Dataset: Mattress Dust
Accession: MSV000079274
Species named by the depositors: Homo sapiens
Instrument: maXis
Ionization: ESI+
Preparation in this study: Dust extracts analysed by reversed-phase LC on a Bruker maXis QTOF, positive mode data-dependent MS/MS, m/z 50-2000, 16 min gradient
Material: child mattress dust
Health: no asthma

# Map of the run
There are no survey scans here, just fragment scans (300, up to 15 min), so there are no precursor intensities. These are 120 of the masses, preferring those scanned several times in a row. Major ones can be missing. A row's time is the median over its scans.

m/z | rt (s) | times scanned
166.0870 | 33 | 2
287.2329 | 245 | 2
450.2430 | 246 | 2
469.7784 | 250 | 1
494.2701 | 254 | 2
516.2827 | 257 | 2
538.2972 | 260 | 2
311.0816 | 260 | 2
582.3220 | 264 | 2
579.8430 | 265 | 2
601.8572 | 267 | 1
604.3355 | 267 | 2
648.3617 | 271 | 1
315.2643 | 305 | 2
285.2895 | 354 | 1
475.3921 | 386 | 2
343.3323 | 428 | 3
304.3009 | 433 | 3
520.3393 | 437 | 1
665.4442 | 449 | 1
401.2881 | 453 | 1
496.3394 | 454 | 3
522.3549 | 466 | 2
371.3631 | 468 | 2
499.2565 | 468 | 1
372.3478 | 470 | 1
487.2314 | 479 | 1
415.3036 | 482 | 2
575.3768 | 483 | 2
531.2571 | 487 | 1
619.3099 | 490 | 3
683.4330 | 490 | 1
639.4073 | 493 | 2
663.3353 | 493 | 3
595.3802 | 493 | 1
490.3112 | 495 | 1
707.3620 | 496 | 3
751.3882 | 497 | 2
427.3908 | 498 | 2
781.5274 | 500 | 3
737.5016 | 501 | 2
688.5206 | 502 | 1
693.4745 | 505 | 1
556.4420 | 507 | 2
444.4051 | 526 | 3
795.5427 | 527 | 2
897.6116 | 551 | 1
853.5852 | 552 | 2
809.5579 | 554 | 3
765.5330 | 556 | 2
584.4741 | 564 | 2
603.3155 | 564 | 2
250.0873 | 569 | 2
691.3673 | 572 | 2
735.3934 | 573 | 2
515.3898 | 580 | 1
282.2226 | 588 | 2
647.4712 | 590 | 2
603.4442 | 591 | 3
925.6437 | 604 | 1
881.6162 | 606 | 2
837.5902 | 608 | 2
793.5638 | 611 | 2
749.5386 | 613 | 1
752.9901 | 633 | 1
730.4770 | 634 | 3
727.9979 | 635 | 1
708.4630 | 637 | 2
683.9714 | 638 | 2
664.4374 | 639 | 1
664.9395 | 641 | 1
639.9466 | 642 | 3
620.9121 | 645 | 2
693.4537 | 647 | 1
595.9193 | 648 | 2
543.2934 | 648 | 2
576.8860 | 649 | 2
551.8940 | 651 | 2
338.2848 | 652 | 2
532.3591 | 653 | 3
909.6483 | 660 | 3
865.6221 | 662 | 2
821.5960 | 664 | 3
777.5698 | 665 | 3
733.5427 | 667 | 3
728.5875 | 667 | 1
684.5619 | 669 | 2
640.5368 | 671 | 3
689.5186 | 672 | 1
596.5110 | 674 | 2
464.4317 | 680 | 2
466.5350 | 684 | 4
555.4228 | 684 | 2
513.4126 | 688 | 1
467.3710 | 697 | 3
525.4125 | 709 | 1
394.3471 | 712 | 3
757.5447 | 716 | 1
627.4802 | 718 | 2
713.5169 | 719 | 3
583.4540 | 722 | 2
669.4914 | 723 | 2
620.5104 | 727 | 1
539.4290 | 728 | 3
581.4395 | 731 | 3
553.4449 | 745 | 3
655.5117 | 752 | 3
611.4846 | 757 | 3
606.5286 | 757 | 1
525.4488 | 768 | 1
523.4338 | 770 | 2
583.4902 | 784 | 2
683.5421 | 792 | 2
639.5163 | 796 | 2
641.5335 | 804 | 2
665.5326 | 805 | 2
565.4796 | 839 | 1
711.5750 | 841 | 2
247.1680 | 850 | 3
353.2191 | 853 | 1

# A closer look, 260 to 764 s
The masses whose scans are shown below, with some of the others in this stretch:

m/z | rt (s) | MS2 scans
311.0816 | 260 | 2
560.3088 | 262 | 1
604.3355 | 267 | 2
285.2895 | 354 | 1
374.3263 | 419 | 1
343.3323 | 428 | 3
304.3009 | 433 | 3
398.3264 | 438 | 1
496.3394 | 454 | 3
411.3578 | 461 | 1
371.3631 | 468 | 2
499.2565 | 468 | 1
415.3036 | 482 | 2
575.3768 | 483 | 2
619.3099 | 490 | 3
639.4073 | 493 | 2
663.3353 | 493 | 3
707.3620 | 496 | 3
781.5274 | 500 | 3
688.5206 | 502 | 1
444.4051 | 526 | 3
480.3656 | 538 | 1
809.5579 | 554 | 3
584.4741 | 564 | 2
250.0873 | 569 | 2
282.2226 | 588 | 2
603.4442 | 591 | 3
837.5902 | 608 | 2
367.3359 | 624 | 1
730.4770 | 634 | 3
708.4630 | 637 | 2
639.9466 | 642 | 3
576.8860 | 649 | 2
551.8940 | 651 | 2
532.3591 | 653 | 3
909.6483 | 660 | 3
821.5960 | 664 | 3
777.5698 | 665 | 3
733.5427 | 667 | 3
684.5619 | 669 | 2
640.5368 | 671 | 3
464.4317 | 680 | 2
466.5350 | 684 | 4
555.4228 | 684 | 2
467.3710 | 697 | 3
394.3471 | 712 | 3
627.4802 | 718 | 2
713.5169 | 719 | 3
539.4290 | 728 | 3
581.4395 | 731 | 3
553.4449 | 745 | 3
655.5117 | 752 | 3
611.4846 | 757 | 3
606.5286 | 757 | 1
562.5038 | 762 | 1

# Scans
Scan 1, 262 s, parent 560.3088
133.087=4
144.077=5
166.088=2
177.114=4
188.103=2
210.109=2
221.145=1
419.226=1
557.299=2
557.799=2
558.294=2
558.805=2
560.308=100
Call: Formula candidates: C27H46NO11+, score 0.12. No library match.

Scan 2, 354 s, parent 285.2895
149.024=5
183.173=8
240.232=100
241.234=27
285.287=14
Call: [M+H]+ of C17H36N2O; probably N-[3-(Dimethylamino)propyl]dodecanamide, CCCCCCCCCCCC(=O)NCCCN(C)C or a near isomer. Confidence 0.90. Class: Fatty Acyls.
Peaks: 183.173: C12H23O+ | 240.232: C15H30NO+ loss of C2H7N | 285.287: C17H37N2O+ precursor

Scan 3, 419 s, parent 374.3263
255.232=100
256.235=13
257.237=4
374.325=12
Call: [M]+ of C21H44NO4; a weak lead is bis(2-hydroxyethyl)-methyl-(2-tetradecanoyloxyethyl)azanium, CCCCCCCCCCCCCC(=O)OCC[N+](C)(CCO)CCO or something close to it. Confidence 0.60.
Peaks: 255.232: C16H31O2+ | 374.325: C21H44NO4+ precursor

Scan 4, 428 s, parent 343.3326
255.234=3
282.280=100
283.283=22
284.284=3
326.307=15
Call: Likely formula C20H42N2O2 ([M+H]+, ion C20H43N2O2+). Confidence 0.99.
Peaks: 282.280: C18H36NO+ loss of C2H7NO | 326.307: C20H40NO2+ loss of NH3

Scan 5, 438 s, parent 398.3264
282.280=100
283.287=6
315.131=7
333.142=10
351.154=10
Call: Formula candidates: C23H44NO4+, score 0.19. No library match.

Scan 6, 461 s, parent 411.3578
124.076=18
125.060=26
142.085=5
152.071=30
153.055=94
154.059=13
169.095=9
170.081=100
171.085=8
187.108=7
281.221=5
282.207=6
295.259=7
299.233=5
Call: Tentative composition C24H47N2O3+. This ion alone may not settle the call. Confidence 0.71.
Peaks: 124.076: C7H10NO+ | 125.060: C7H9O2+ | 142.085: C7H12NO2+ | 152.071: C8H10NO2+ | 153.055: C8H9O3+ | 169.095: C8H13N2O2+ | 170.081: C8H12NO3+ | 187.108: C8H15N2O3+ | 281.221: C16H29N2O2+ | 282.207: C16H28NO3+ | 299.233: C16H31N2O3+

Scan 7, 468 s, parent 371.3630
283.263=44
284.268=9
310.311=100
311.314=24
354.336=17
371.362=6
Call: Likely formula C22H46N2O2 ([M+H]+, ion C22H47N2O2+). Confidence 0.99.
Peaks: 283.263: C18H35O2+ loss of C4H12N2 | 310.311: C20H40NO+ loss of C2H7NO | 354.336: C22H44NO2+ loss of NH3 | 371.362: C22H47N2O2+ precursor

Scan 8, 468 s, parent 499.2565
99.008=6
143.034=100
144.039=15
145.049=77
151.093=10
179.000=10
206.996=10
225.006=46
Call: [M+H]+ of C22H42O10S; a weak lead is CCCCCCCCCCCCOCCOCCOCCOC(=O)CC(C(=O)O)S(=O)(=O)O or something close to it. Confidence 0.61. Class: Fatty Acyls.
Peaks: 99.008: C4H3O3+ | 143.034: C6H7O4+ | 145.049: C6H9O4+ | 179.000: C5H7O5S+ | 206.996: C6H7O6S+ | 225.006: C6H9O7S+

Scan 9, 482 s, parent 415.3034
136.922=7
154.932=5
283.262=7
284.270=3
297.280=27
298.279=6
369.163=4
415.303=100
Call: Precursor loses C5H8O4 to 283.262. Formula candidates: C23H43O6+, score 0.16. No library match.

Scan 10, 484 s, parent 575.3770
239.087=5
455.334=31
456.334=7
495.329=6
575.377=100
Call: [M+Na]+ of C28H56O10; a weak lead is CCCCCCCCCCCC(=O)OCCOCCOCCOCCOCCOCCOCCOCCO or something close to it. This ion alone may not settle the call. Confidence 0.65.

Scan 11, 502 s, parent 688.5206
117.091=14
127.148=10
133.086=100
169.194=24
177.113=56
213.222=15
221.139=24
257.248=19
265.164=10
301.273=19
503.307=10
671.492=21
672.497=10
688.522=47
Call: Level 3: related to the [M+NH4]+ ion of Polidocanol, CCCCCCCCCCCCOCCOCCOCCOCCOCCOCCOCCOCCOCCO, with +C4H8O2 (+88.0524 Da). So [M+NH4]+ of C34H70O12. Treat the relationship as a lead only.
Peaks: 117.091: C6H13O2+ | 127.148: C9H19+ | 169.194: C12H25+ | 177.113: C8H17O4+ | 213.222: C14H29O+ | 221.139: C10H21O5+ | 257.248: C16H33O2+ | 265.164: C12H25O6+ | 301.273: C18H37O3+ | 503.307: C22H47O12+ | 671.492: C34H71O12+ loss of NH3 | 688.522: C34H74NO12+ precursor

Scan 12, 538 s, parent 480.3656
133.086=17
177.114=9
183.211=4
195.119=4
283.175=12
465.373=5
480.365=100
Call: Formula candidates: C28H50NO5+, score 0.22. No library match.

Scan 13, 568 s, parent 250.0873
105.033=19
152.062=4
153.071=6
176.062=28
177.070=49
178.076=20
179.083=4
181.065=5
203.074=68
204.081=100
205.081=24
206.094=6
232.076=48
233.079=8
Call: [M+H]+ of C16H11NO2. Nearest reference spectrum 2-Cyano-3,3-diphenylacrylic acid, N#CC(C(=O)O)=C(c1ccccc1)c1ccccc1; the fit is partial, so an isomer is as likely.
Peaks: 105.033: C7H5O+ | 177.070: C14H9+ loss of C2H3NO2 | 204.081: C15H10N+ loss of CH2O2 | 232.076: C16H10NO+ loss of H2O

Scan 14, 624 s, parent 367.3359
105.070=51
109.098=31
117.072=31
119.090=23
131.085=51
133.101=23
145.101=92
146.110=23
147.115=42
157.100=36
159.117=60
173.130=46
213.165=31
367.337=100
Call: The ion is C27H43+. Confidence 0.93.
Peaks: 105.070: C8H9+ | 131.085: C10H11+ | 145.101: C11H13+ | 147.115: C11H15+ | 157.100: C12H13+ | 159.117: C12H15+ | 173.130: C13H17+ | 213.165: C16H21+ | 367.337: C27H43+ precursor

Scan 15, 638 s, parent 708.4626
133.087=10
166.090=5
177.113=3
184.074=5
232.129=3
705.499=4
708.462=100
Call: Formula only (level 4): ion C39H67NO8P+; adduct uncertain.

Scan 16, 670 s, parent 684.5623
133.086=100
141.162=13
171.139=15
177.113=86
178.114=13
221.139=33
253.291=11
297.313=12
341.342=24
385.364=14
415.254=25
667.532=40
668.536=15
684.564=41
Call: Likely formula C36H74O10 ([M+NH4]+, ion C36H78NO10+). Confidence 0.99. Class: Organooxygen compounds.
Peaks: 141.162: C10H21+ | 171.139: C10H19O2+ | 253.291: C18H37+ | 297.313: C20H41O+ | 341.342: C22H45O2+ | 415.254: C18H39O10+ | 667.532: C36H75O10+ loss of NH3 | 684.564: C36H78NO10+ precursor
Possible structures for C36H74O10 [M+NH4]+ (probability): CCCCCCCCCCCCCCCCCCOCCOCCOCCOCCOCCOCCOCCOCCOCCO (50%) | something else (50%)

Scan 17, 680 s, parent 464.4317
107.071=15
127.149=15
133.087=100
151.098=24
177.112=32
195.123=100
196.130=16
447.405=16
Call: Likely formula C26H54O5 ([M+NH4]+, ion C26H58NO5+). Confidence 0.97.
Peaks: 107.071: C4H11O3+ | 127.149: C9H19+ | 151.098: C6H15O4+ | 195.123: C8H19O5+ | 447.405: C26H55O5+ loss of NH3
Possible structures for C26H54O5 [M+NH4]+ (probability): 2-[2-[2-(2-octadecoxyethoxy)ethoxy]ethoxy]ethanol, CCCCCCCCCCCCCCCCCCOCCOCCOCCOCCO (44%) | something else (56%)

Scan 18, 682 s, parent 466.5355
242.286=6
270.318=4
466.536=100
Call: The ion is C32H68N+. Confidence 0.96. Class: Organonitrogen compounds. This scan alone may not settle the call.
Peaks: 242.286: C16H36N+ | 270.318: C18H40N+ | 466.536: C32H68N+ precursor

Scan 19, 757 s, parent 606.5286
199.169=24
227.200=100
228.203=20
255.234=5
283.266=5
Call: Formula candidates: C34H72NO7+, score 0.31; C41H68NO2+, score 0.13. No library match.

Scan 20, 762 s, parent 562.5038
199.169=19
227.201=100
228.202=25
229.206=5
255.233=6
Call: [M+NH4]+ of C32H64O6; probably 2-[2-[2-(2-dodecoxyethoxy)ethoxy]ethoxy]ethyl dodecanoate, CCCCCCCCCCCCOCCOCCOCCOCCOC(=O)CCCCCCCCCCC or a near isomer. Confidence 0.79.
Peaks: 199.169: C12H23O2+ | 227.201: C14H27O2+ | 255.233: C16H31O2+

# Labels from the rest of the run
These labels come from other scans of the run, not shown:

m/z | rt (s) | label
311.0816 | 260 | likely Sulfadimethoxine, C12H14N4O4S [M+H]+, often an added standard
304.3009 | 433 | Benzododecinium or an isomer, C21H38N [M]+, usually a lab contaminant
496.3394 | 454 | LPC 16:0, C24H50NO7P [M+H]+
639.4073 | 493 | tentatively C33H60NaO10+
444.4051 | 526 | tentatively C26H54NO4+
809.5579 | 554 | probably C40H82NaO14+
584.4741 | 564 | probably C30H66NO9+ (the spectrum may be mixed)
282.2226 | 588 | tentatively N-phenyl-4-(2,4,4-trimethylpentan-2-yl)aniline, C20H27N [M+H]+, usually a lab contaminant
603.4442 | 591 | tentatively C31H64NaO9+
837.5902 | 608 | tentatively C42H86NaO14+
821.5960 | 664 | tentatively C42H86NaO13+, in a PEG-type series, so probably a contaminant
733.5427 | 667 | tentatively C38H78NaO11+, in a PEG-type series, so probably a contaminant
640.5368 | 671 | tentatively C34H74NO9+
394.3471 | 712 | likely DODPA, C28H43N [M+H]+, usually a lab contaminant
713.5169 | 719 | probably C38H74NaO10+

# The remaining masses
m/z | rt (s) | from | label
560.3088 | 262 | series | probably a PEG-type polymer or detergent, one of a series 44.026 Da apart in neutral mass
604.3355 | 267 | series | probably a PEG-type polymer or detergent, one of a series 44.026 Da apart in neutral mass
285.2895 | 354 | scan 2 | likely N-[3-(Dimethylamino)propyl]dodecanamide or an isomer, C17H36N2O [M+H]+, usually a lab contaminant
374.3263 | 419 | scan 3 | tentatively bis(2-hydroxyethyl)-methyl-(2-tetradecanoyloxyethyl)azanium or an isomer, C21H44NO4 [M]+, usually a lab contaminant
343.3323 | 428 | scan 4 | probably C20H42N2O2 [M+H]+
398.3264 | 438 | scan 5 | unassigned
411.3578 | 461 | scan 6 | tentatively C24H47N2O3+
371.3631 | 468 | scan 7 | probably C22H46N2O2 [M+H]+
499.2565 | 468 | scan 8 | tentatively CCCCCCCCCCCCOCCOCCOCCOC(=O)CC(C(=O)O)S(=O)(=O)O or an isomer, C22H42O10S [M+H]+, usually a lab contaminant
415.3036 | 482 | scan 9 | unassigned
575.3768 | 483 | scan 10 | tentatively CCCCCCCCCCCC(=O)OCCOCCOCCOCCOCCOCCOCCOCCO or an isomer, C28H56O10 [M+Na]+, usually a lab contaminant
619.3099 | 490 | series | probably a PEG-type polymer or detergent, one of a series 44.026 Da apart in neutral mass
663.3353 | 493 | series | probably a PEG-type polymer or detergent, one of a series 44.026 Da apart in neutral mass
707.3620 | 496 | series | probably a PEG-type polymer or detergent, one of a series 44.026 Da apart in neutral mass
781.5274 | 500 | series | probably a PEG-type polymer or detergent, one of a series 44.026 Da apart in neutral mass
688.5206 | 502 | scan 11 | probably C34H70O12 [M+NH4]+
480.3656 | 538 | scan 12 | unassigned
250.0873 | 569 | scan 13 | tentatively 2-Cyano-3,3-diphenylacrylic acid or an isomer, C16H11NO2 [M+H]+
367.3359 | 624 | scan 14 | C27H43+
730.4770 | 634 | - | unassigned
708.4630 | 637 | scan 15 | C39H67NO8P+
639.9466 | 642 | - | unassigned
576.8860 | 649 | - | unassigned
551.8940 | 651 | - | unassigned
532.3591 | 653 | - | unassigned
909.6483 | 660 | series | probably a PEG-type polymer or detergent, one of a series 44.026 Da apart in neutral mass
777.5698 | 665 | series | probably a PEG-type polymer or detergent, one of a series 44.026 Da apart in neutral mass
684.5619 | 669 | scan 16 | probably C36H74O10 [M+NH4]+
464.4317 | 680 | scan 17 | probably C26H54O5 [M+NH4]+
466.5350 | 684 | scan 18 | probably C32H68N+
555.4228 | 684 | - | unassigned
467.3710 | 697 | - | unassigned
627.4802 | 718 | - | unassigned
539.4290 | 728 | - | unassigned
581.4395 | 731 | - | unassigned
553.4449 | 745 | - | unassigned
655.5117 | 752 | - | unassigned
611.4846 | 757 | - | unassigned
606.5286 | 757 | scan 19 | unassigned
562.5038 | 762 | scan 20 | likely 2-[2-[2-(2-dodecoxyethoxy)ethoxy]ethoxy]ethyl dodecanoate or an isomer, C32H64O6 [M+NH4]+, usually a lab contaminant